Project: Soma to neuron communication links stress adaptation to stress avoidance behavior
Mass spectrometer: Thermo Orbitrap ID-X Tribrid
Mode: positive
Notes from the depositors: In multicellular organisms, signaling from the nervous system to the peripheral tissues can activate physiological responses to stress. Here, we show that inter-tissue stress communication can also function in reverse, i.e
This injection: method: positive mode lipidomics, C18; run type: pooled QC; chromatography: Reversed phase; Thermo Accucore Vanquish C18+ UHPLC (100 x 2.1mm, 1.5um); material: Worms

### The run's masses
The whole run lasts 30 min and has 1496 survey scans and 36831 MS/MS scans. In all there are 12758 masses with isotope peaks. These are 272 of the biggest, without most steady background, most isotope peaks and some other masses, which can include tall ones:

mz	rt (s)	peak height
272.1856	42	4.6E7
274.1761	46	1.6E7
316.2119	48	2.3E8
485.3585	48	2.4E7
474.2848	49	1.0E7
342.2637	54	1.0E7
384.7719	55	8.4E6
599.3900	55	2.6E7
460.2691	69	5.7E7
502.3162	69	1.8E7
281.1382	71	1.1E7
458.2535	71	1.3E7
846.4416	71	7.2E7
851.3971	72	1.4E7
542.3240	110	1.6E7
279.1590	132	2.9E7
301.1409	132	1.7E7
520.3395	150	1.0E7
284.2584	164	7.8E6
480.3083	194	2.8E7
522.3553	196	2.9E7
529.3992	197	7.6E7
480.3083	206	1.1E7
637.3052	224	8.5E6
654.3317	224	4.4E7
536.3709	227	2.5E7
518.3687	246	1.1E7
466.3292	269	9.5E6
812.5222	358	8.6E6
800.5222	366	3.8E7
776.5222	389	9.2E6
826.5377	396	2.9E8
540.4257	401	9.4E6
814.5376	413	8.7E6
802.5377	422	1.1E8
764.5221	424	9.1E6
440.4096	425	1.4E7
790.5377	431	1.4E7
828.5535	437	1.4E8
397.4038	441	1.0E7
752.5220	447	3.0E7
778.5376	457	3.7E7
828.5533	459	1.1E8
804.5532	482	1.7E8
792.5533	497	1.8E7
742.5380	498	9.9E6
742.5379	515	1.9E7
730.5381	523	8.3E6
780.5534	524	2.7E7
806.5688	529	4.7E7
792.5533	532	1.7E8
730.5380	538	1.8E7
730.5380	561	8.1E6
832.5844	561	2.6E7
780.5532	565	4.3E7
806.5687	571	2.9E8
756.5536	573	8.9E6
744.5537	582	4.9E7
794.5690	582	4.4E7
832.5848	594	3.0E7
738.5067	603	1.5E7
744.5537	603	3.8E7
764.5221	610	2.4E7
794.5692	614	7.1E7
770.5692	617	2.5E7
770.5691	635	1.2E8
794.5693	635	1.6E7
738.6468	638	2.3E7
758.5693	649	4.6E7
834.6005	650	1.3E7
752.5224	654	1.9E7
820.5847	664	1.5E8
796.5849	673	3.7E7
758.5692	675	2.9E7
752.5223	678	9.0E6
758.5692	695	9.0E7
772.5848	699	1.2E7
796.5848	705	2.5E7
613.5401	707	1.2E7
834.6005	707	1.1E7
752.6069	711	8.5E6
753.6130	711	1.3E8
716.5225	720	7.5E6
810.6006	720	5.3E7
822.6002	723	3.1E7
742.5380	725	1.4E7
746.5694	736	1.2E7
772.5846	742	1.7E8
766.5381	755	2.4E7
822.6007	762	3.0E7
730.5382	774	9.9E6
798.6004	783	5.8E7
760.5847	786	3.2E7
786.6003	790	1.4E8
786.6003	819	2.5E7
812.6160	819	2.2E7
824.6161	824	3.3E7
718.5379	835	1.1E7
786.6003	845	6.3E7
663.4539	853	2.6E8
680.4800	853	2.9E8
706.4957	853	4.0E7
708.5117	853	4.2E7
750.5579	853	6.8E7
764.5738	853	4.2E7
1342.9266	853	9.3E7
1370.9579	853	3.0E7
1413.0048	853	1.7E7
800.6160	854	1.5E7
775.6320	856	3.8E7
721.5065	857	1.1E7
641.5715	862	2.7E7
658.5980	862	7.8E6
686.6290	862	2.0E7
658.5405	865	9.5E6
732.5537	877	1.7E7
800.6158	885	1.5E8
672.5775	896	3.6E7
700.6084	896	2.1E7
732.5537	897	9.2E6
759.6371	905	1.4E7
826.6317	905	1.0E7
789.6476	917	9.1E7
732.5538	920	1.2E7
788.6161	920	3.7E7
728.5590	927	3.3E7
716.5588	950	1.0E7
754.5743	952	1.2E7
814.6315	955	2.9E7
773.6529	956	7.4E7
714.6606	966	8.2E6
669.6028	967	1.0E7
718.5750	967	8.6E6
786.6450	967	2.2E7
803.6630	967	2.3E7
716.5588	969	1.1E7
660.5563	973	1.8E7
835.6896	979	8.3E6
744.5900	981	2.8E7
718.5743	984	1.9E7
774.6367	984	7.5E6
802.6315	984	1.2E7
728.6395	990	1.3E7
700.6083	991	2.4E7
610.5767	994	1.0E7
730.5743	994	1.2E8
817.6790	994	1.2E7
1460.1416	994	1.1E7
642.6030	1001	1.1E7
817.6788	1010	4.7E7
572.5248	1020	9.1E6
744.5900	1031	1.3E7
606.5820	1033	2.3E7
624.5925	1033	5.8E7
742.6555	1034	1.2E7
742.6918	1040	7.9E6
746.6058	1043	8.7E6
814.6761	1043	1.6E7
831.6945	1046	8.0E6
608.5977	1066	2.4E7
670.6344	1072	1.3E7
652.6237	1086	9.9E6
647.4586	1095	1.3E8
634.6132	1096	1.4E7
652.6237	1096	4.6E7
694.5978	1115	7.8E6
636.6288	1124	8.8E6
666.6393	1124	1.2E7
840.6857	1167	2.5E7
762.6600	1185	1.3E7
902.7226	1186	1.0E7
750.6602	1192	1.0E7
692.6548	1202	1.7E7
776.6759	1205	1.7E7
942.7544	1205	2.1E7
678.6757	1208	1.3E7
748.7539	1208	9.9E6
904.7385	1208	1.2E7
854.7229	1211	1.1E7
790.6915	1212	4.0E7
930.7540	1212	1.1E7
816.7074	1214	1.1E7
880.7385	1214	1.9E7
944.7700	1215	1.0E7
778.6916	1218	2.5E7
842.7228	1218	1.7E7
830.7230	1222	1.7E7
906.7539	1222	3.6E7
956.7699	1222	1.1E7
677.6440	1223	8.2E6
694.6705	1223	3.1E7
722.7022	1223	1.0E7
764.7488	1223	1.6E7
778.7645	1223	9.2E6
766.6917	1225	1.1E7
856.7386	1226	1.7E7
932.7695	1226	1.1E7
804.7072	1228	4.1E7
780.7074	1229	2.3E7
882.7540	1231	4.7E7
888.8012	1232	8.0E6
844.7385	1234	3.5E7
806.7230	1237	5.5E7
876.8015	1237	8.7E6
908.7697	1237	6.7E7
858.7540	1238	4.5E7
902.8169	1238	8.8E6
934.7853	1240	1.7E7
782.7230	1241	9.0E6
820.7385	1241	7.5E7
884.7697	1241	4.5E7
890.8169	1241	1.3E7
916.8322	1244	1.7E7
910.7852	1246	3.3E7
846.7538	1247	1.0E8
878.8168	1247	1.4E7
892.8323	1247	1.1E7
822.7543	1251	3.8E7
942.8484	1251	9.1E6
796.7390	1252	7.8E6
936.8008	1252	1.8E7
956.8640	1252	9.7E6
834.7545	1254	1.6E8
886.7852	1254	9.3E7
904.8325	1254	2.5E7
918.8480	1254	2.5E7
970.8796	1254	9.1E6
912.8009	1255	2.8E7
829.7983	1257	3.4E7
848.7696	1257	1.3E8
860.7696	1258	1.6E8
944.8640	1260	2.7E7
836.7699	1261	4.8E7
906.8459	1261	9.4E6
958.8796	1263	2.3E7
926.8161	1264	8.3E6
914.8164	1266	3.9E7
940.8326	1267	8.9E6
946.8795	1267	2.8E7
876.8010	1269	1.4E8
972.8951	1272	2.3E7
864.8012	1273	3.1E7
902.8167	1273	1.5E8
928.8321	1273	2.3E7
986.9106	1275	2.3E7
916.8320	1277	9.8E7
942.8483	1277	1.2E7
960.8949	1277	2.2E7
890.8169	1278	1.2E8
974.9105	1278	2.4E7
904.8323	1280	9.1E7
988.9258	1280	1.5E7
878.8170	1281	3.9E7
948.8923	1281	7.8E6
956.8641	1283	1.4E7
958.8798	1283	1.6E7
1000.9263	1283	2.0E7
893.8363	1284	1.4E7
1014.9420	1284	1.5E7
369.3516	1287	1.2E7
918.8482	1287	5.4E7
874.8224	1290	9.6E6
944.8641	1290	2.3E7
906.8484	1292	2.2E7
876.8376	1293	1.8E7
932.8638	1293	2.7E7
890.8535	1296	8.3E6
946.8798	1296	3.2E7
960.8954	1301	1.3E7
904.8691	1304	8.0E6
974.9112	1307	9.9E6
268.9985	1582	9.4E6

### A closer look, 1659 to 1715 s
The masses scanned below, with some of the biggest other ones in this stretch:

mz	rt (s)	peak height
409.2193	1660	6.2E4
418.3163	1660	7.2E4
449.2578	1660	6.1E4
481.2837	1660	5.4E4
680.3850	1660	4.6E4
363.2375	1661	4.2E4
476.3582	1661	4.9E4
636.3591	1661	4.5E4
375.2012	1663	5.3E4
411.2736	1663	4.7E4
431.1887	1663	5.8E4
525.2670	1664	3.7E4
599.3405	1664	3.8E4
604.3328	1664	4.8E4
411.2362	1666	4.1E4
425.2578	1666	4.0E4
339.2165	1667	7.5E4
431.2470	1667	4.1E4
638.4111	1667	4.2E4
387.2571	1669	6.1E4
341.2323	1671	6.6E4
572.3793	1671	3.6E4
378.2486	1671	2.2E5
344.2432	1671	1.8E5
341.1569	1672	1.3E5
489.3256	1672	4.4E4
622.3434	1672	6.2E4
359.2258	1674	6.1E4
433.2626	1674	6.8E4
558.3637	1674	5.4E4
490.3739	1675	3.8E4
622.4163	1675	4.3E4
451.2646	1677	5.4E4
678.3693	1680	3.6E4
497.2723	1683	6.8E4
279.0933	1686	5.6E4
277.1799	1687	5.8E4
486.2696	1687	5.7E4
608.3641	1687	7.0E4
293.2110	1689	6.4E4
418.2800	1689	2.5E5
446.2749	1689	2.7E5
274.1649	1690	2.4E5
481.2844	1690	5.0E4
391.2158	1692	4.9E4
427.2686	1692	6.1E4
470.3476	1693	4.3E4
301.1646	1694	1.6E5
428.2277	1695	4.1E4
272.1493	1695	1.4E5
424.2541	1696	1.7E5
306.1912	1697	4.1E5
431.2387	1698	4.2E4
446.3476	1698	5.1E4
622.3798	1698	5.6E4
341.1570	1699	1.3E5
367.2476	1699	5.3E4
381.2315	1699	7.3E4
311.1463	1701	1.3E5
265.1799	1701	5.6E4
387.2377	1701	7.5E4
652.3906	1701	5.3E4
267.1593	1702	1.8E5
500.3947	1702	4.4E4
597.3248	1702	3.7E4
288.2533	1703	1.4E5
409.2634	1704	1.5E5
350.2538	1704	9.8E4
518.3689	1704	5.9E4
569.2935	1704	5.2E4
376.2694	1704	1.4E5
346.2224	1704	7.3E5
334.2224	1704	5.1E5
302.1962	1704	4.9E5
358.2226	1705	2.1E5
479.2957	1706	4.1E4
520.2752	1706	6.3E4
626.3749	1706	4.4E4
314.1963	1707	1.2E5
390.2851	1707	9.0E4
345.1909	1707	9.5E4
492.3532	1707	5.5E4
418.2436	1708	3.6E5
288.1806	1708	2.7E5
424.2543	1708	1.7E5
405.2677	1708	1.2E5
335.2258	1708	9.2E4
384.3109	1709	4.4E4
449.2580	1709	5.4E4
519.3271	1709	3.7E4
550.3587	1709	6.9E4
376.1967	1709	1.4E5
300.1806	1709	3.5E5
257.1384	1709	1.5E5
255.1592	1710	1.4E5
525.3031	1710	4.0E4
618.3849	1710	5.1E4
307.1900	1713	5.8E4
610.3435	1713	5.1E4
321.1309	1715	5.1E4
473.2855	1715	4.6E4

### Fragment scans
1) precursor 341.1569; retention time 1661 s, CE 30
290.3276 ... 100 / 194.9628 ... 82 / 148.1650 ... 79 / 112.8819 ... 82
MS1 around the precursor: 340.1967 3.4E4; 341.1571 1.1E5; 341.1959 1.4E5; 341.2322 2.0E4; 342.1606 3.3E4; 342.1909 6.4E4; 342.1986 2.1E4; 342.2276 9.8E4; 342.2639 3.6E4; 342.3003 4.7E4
Ion formula C15H26NaO7+; adduct and structure open. Another ion of the same compound would help confirm this. Much of the strong signal is not assigned to this ion. The spectrum may be mixed.

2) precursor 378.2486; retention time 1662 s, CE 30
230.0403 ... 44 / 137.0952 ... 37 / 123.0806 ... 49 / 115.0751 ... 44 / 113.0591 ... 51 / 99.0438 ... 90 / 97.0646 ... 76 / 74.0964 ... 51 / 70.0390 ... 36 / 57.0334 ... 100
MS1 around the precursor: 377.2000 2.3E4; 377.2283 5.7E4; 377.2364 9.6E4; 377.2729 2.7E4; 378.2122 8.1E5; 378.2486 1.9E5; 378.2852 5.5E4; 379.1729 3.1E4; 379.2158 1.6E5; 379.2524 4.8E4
Ion formula probably C18H36NO7+. Estimated probability 0.86. The spectrum may be mixed.

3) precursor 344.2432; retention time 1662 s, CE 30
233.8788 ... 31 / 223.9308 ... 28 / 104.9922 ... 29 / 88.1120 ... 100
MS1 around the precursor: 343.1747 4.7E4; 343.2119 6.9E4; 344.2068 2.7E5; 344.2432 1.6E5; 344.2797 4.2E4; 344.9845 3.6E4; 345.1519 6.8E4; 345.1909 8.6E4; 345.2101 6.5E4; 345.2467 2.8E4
Ion formula probably C18H34NO5+. Estimated probability 0.81. The spectrum may be mixed.

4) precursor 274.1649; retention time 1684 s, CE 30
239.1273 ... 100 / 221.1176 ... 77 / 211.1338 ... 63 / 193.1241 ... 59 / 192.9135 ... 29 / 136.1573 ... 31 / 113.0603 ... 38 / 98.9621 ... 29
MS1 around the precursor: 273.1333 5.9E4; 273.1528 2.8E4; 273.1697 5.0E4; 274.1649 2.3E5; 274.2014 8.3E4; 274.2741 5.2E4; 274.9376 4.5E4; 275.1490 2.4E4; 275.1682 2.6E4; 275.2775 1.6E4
Ion formula C13H24NO5+; adduct and structure open. A better scan would help confirm this. Estimated probability 0.92.

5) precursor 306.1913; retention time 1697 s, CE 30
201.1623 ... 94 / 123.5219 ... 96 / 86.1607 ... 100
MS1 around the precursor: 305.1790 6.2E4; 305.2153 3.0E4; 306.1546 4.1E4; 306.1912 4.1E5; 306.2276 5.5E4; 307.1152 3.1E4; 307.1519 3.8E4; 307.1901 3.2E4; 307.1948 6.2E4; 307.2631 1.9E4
Ion formula C14H28NO6+; adduct and structure open. A better scan would help confirm this. Much of the strong signal is not assigned to this ion.

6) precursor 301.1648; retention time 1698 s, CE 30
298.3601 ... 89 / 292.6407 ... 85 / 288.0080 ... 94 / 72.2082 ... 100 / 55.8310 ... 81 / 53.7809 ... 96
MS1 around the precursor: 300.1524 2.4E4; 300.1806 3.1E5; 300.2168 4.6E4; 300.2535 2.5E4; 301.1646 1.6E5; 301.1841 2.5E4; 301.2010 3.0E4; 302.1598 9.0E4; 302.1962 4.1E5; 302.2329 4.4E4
Ion formula C15H25O6+; adduct and structure open. Another ion of the same compound would help confirm this. Much of the strong signal is not assigned to this ion.

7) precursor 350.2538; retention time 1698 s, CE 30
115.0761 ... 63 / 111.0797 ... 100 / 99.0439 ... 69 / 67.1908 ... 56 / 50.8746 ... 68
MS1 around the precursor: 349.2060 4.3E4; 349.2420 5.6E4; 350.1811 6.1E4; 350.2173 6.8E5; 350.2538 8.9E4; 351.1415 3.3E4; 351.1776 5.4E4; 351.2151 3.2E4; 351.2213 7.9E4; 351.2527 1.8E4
Ion formula probably C17H36NO6+. Estimated probability 0.79. The spectrum may be mixed.

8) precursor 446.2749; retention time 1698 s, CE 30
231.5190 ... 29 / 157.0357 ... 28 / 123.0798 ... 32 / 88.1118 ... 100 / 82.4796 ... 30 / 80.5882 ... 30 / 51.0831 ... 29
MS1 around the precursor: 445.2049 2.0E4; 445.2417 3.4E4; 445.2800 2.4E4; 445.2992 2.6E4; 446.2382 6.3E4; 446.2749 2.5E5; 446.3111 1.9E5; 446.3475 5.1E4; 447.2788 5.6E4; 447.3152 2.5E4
Ion formula probably C22H40NO8+. A better scan would help confirm this. The spectrum may be mixed.

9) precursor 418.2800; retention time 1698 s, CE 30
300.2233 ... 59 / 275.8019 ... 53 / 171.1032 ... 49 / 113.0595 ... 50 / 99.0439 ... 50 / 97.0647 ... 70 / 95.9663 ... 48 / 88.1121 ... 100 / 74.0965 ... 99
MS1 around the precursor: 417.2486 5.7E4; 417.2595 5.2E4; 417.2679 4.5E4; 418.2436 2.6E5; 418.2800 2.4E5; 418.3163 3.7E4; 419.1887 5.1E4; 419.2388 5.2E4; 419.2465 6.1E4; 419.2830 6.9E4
Ion formula probably C21H40NO7+. A better scan would help confirm this. Estimated probability 0.84. The spectrum may be mixed.

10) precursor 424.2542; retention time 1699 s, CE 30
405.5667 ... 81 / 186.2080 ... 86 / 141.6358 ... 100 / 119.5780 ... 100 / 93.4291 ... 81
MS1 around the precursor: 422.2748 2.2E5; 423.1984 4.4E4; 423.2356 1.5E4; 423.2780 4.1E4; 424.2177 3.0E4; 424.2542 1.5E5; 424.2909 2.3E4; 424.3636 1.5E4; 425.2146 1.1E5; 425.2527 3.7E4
Ion formula probably C19H38NO9+. Another ion of the same compound would help confirm this. Much of the strong signal is not assigned to this ion.

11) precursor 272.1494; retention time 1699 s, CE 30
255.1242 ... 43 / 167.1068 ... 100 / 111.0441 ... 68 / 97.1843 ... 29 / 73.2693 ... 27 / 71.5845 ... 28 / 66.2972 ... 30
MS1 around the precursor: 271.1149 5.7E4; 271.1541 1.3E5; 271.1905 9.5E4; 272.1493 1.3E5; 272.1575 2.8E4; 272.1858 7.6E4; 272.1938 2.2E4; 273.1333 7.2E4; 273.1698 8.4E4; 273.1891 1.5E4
Likely formula C13H18O5 ([M+NH4]+, ion C13H22NO5+). Estimated probability 0.93. The spectrum may be mixed.

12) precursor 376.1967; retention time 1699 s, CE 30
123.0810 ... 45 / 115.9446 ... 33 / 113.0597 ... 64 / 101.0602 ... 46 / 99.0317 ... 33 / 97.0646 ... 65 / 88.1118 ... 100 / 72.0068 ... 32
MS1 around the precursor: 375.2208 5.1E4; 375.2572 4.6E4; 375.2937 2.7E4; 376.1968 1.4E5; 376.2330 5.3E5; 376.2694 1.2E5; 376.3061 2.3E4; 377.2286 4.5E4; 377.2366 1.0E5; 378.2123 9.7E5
Ion formula probably C17H30NO8+. A better scan would help confirm this. Estimated probability 0.84. The spectrum may be mixed.

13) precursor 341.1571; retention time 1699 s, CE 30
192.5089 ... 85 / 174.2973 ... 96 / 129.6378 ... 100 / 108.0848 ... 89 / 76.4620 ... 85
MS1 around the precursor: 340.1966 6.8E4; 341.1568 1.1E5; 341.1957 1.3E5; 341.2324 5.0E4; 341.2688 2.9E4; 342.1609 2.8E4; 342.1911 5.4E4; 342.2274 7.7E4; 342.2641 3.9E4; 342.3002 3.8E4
Ion formula C15H26NaO7+; adduct and structure open. Another ion of the same compound would help confirm this. Much of the strong signal is not assigned to this ion. The spectrum may be mixed.

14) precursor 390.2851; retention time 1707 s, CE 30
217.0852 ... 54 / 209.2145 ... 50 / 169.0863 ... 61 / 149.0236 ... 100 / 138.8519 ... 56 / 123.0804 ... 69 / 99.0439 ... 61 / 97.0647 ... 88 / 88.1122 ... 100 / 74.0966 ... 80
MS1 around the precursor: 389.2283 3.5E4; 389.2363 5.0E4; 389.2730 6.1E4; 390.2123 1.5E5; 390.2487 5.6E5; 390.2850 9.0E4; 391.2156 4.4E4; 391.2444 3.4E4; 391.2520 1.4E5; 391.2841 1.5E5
Ion formula probably C20H40NO6+. A better scan would help confirm this. Estimated probability 0.87. The spectrum may be mixed.

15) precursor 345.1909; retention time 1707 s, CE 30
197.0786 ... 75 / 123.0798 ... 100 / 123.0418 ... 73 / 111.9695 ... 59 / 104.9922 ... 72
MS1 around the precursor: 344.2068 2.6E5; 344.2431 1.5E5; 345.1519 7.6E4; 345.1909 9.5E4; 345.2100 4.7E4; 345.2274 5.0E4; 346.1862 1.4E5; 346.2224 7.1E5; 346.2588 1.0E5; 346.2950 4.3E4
Ion formula C17H29O7+; adduct and structure open. Another ion of the same compound would help confirm this. Much of the strong signal is not assigned to this ion. The spectrum may be mixed.

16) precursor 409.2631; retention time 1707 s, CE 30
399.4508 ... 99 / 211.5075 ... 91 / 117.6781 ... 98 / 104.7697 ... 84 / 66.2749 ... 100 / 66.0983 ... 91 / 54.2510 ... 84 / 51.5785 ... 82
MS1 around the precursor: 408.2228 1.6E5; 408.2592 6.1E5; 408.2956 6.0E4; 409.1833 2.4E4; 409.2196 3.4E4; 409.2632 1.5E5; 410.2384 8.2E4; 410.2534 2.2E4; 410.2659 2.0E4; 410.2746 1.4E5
Ion formula probably C19H38NO8+. The selected precursor is its M+1 isotope peak.

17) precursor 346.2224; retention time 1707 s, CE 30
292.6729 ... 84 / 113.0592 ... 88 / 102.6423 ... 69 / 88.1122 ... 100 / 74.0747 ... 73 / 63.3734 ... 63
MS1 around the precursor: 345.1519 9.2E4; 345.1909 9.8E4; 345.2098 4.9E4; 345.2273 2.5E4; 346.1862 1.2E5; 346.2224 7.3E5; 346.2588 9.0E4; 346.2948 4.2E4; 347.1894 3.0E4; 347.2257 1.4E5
Ion formula probably C17H32NO6+. Much of the strong signal is not assigned to this ion.

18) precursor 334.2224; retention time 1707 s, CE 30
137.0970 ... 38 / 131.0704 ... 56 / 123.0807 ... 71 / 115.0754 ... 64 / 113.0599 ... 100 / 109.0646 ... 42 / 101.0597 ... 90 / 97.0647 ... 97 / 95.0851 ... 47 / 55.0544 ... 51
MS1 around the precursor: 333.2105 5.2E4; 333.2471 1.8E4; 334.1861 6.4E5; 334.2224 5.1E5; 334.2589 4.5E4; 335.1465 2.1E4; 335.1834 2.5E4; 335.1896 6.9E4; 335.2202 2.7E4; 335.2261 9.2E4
Likely formula C16H28O6 ([M+NH4]+, ion C16H32NO6+). Estimated probability 0.73. The spectrum may be mixed.

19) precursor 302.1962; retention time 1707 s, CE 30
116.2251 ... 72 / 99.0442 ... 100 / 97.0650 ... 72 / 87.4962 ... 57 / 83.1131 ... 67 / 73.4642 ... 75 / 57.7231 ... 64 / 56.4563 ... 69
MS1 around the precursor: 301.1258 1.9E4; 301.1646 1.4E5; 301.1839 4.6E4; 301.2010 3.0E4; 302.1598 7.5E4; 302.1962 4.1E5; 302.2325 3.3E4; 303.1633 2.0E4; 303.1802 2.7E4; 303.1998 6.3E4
Ion formula C15H28NO5+; adduct and structure open. Much of the strong signal is not assigned to this ion.

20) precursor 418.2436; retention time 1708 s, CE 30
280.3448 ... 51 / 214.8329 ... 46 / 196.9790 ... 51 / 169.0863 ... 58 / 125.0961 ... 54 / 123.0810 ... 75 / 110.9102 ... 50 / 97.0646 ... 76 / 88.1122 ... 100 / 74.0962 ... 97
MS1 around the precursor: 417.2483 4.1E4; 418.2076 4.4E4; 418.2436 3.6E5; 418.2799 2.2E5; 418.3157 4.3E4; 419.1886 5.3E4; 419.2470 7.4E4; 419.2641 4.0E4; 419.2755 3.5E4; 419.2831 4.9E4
Ion formula probably C20H36NO8+. A better scan would help confirm this. Estimated probability 0.76. The spectrum may be mixed.

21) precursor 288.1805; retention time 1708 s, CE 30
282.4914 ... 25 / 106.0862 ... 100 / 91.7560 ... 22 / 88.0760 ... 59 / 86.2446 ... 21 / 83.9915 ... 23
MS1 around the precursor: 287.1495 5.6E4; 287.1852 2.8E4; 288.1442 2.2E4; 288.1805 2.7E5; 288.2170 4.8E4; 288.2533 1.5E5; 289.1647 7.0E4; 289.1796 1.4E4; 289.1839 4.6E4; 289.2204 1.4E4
Ion formula probably C14H26NO5+. Estimated probability 0.90.

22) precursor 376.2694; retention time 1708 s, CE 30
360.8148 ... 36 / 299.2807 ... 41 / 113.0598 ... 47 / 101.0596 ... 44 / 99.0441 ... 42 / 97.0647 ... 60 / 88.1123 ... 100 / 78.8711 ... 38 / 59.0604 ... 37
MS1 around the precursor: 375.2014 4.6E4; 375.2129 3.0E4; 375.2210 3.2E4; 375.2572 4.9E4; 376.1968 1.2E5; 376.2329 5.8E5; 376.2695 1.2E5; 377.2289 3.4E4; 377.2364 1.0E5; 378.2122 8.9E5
Ion formula probably C19H38NO6+. Estimated probability 0.51. The spectrum may be mixed.

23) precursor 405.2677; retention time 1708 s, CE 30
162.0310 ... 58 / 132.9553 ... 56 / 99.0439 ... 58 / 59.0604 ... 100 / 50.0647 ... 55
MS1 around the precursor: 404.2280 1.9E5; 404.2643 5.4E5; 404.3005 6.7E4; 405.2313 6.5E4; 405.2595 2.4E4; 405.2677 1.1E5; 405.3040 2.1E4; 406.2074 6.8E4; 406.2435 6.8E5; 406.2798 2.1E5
Ion formula probably C20H38NO7+. The selected precursor is its M+1 isotope peak. The spectrum may be mixed.

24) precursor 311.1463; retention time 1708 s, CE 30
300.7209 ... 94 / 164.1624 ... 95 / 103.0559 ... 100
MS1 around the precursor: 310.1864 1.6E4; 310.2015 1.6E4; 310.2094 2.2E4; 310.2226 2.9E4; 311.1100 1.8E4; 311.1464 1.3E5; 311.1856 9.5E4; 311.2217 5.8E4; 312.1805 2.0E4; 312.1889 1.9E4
Ion formula probably C14H24NaO6+. Another ion of the same compound would help confirm this. Much of the strong signal is not assigned to this ion. The spectrum may be mixed.

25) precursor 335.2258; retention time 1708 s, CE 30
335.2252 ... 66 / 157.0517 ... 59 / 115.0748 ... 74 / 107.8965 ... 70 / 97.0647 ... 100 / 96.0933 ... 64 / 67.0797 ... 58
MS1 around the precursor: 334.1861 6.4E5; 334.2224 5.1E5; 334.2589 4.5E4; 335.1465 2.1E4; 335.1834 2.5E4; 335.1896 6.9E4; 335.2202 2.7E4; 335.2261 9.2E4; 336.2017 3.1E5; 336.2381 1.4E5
Likely formula C16H28O6 ([M+NH4]+, ion C16H32NO6+). The selected precursor is its M+1 isotope peak. Estimated probability 0.87. The spectrum may be mixed.

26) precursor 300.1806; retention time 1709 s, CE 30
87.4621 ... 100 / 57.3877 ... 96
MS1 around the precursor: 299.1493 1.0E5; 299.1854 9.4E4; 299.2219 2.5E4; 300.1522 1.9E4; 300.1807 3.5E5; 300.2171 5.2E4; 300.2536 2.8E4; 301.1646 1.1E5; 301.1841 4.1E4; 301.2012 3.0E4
Ion formula probably C15H26NO5+. A better scan would help confirm this. Much of the strong signal is not assigned to this ion.

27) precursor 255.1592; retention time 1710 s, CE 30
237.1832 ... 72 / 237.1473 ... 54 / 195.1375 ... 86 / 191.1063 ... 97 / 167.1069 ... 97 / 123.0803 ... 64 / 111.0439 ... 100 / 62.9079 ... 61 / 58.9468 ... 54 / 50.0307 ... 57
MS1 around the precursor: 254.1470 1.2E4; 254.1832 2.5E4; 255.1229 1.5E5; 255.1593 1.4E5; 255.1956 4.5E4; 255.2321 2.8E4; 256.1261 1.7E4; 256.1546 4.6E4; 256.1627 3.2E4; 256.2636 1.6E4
Ion formula probably C14H23O4+. Estimated probability 0.65. The spectrum may be mixed.
Possible structures for C14H22O4 [M+H]+ (probability):
  CC1CCCC2(CCC3(OC(C)CCC3=O)O2)O1 (0.06)
  CC1(CO)CCC(=O)C2(C)OC3CCC12CCO3 (in silico) (0.04)
  none of these (0.90)

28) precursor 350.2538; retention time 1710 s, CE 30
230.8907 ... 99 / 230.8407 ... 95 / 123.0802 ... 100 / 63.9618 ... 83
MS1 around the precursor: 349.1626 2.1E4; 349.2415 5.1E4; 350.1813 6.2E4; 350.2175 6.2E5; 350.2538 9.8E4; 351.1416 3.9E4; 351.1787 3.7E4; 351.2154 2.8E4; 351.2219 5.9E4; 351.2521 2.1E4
Ion formula probably C17H36NO6+. A better scan would help confirm this. Much of the strong signal is not assigned to this ion. The spectrum may be mixed.

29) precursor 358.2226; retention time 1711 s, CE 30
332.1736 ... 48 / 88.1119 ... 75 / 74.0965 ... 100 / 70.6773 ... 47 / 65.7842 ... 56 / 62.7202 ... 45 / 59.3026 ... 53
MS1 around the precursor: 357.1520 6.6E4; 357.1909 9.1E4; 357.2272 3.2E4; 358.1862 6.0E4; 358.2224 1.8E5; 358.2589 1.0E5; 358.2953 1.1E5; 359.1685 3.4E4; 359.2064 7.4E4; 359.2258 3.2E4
Ion formula probably C18H32NO6+. Another ion of the same compound would help confirm this. Much of the strong signal is not assigned to this ion. The spectrum may be mixed.

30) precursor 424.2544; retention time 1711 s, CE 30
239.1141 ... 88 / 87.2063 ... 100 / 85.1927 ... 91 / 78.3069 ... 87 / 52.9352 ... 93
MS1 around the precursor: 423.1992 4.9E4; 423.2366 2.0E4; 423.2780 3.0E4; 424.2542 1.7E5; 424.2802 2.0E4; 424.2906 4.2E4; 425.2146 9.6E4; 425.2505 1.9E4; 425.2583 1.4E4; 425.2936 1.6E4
Ion formula probably C19H38NO9+. Another ion of the same compound would help confirm this. Much of the strong signal is not assigned to this ion.

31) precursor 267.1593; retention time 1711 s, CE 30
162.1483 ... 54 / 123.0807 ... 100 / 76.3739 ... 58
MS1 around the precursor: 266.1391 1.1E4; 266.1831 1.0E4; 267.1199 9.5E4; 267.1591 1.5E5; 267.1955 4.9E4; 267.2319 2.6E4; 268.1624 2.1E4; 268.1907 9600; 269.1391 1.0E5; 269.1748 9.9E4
Ion formula C15H23O4+; adduct and structure open. A better scan would help confirm this. The spectrum may be mixed.

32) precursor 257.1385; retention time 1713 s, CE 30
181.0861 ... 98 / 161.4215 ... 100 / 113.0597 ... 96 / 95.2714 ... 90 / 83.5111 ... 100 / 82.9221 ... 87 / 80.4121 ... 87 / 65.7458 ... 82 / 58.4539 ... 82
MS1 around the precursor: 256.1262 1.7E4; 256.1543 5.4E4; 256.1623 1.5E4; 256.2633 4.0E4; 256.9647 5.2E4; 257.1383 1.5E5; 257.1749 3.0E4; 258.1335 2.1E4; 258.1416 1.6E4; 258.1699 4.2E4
Ion formula C13H21O5+; adduct and structure open. Another ion of the same compound would help confirm this. Much of the strong signal is not assigned to this ion.

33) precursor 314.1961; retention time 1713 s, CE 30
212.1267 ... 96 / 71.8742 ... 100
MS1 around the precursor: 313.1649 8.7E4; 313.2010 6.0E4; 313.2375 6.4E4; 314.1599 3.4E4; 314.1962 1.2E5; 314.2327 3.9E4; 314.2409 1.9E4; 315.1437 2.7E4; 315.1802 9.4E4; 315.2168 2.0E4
Ion formula probably C16H28NO5+. Another ion of the same compound would help confirm this. Much of the strong signal is not assigned to this ion. The spectrum may be mixed.

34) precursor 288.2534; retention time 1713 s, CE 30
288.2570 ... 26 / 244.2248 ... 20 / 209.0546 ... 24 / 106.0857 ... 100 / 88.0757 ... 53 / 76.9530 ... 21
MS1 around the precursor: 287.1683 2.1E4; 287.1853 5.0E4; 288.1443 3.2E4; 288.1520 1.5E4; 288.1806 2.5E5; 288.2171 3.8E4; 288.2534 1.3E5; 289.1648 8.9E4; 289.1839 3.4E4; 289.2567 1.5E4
Tentatively Lauryl diethanolamide, CCCCCCCCCCCC(=O)N(CCO)CCO or a related isomer (C16H33NO3, [M+H]+). Estimated probability 0.63. The spectrum may be mixed.
Possible structures for C16H33NO3 [M+H]+ (probability):
  Lauryl diethanolamide, CCCCCCCCCCCC(=O)N(CCO)CCO (0.32)
  none of these (0.68)

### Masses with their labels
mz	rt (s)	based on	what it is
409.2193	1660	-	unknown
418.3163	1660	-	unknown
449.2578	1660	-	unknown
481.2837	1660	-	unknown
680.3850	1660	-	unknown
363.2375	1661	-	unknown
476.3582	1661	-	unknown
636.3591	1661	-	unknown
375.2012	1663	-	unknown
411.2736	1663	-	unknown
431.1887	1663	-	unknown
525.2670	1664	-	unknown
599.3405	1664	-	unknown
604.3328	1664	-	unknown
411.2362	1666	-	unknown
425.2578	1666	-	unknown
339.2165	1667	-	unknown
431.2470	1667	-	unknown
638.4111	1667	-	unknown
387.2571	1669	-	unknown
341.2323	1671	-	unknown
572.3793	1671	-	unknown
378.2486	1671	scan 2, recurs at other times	tentatively C18H36NO7+ (the spectrum may be mixed) (perhaps background, or a peak's tail)
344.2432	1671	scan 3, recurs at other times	tentatively C18H34NO5+ (the spectrum may be mixed) (perhaps background, or a peak's tail)
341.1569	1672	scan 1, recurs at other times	probably C15H26NaO7+ (the spectrum may be mixed) (perhaps background, or a peak's tail)
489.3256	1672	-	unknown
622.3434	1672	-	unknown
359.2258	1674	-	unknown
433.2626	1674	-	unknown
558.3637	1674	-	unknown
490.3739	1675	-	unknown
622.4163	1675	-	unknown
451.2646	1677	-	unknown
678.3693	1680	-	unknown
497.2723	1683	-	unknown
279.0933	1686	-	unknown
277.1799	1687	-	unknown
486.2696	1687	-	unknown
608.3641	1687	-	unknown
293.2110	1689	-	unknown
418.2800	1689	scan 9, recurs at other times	tentatively C21H40NO7+ (the spectrum may be mixed) (perhaps background, or a peak's tail)
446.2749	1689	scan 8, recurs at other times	tentatively C22H40NO8+ (the spectrum may be mixed) (perhaps background, or a peak's tail)
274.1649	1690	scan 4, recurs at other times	probably C13H24NO5+ (perhaps background, or a peak's tail)
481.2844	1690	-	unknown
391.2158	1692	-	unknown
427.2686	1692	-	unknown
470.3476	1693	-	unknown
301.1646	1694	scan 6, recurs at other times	probably C15H25O6+ (the spectrum may be mixed) (perhaps background, or a peak's tail)
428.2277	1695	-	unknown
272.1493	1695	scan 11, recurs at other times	probably C13H18O5 [M+NH4]+ (the spectrum may be mixed) (perhaps background, or a peak's tail)
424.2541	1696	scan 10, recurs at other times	tentatively C19H38NO9+ (the spectrum may be mixed) (perhaps background, or a peak's tail)
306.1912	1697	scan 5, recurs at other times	probably C14H28NO6+ (the spectrum may be mixed) (perhaps background, or a peak's tail)
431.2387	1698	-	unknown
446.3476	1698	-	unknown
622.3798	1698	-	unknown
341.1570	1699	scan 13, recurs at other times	probably C15H26NaO7+ (the spectrum may be mixed) (perhaps background, or a peak's tail)
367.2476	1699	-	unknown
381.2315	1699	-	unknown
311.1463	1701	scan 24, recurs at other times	tentatively C14H24NaO6+ (the spectrum may be mixed) (perhaps background, or a peak's tail)
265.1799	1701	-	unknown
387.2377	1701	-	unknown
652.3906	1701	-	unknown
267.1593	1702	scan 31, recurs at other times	probably C15H23O4+ (the spectrum may be mixed) (perhaps background, or a peak's tail)
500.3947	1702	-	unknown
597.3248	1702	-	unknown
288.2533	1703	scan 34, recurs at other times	tentatively Lauryl diethanolamide or an isomer, C16H33NO3 [M+H]+ (the spectrum may be mixed), usually a lab contaminant (perhaps background, or a peak's tail)
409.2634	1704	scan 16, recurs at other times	perhaps an isotope peak of C19H38NO8+ (perhaps background, or a peak's tail)
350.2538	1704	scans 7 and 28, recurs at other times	tentatively C17H36NO6+ (the spectrum may be mixed) (perhaps background, or a peak's tail)
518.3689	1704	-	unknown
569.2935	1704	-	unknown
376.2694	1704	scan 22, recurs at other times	tentatively C19H38NO6+ (the spectrum may be mixed) (perhaps background, or a peak's tail)
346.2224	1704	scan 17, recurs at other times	tentatively C17H32NO6+ (the spectrum may be mixed) (perhaps background, or a peak's tail)
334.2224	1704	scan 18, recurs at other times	probably C16H28O6 [M+NH4]+ (the spectrum may be mixed) (perhaps background, or a peak's tail)
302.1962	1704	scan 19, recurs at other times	probably C15H28NO5+ (the spectrum may be mixed) (perhaps background, or a peak's tail)
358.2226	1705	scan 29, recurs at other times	tentatively C18H32NO6+ (the spectrum may be mixed) (perhaps background, or a peak's tail)
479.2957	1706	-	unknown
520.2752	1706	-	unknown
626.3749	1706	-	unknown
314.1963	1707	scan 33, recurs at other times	tentatively C16H28NO5+ (the spectrum may be mixed) (perhaps background, or a peak's tail)
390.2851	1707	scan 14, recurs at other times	tentatively C20H40NO6+ (the spectrum may be mixed) (perhaps background, or a peak's tail)
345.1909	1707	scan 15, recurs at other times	probably C17H29O7+ (the spectrum may be mixed) (perhaps background, or a peak's tail)
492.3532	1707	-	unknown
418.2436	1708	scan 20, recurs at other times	tentatively C20H36NO8+ (the spectrum may be mixed) (perhaps background, or a peak's tail)
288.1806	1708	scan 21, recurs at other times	tentatively C14H26NO5+ (perhaps background, or a peak's tail)
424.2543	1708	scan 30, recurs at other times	tentatively C19H38NO9+ (the spectrum may be mixed) (perhaps background, or a peak's tail)
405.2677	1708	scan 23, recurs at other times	perhaps an isotope peak of C20H38NO7+ (perhaps background, or a peak's tail)
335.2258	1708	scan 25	perhaps an isotope peak of C16H32NO6+
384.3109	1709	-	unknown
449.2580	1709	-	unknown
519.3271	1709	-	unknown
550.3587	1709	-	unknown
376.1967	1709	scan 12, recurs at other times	tentatively C17H30NO8+ (the spectrum may be mixed) (perhaps background, or a peak's tail)
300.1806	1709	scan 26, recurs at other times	tentatively C15H26NO5+ (the spectrum may be mixed) (perhaps background, or a peak's tail)
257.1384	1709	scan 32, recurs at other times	probably C13H21O5+ (the spectrum may be mixed) (perhaps background, or a peak's tail)
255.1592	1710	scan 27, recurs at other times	tentatively C14H23O4+ (the spectrum may be mixed) (perhaps background, or a peak's tail)
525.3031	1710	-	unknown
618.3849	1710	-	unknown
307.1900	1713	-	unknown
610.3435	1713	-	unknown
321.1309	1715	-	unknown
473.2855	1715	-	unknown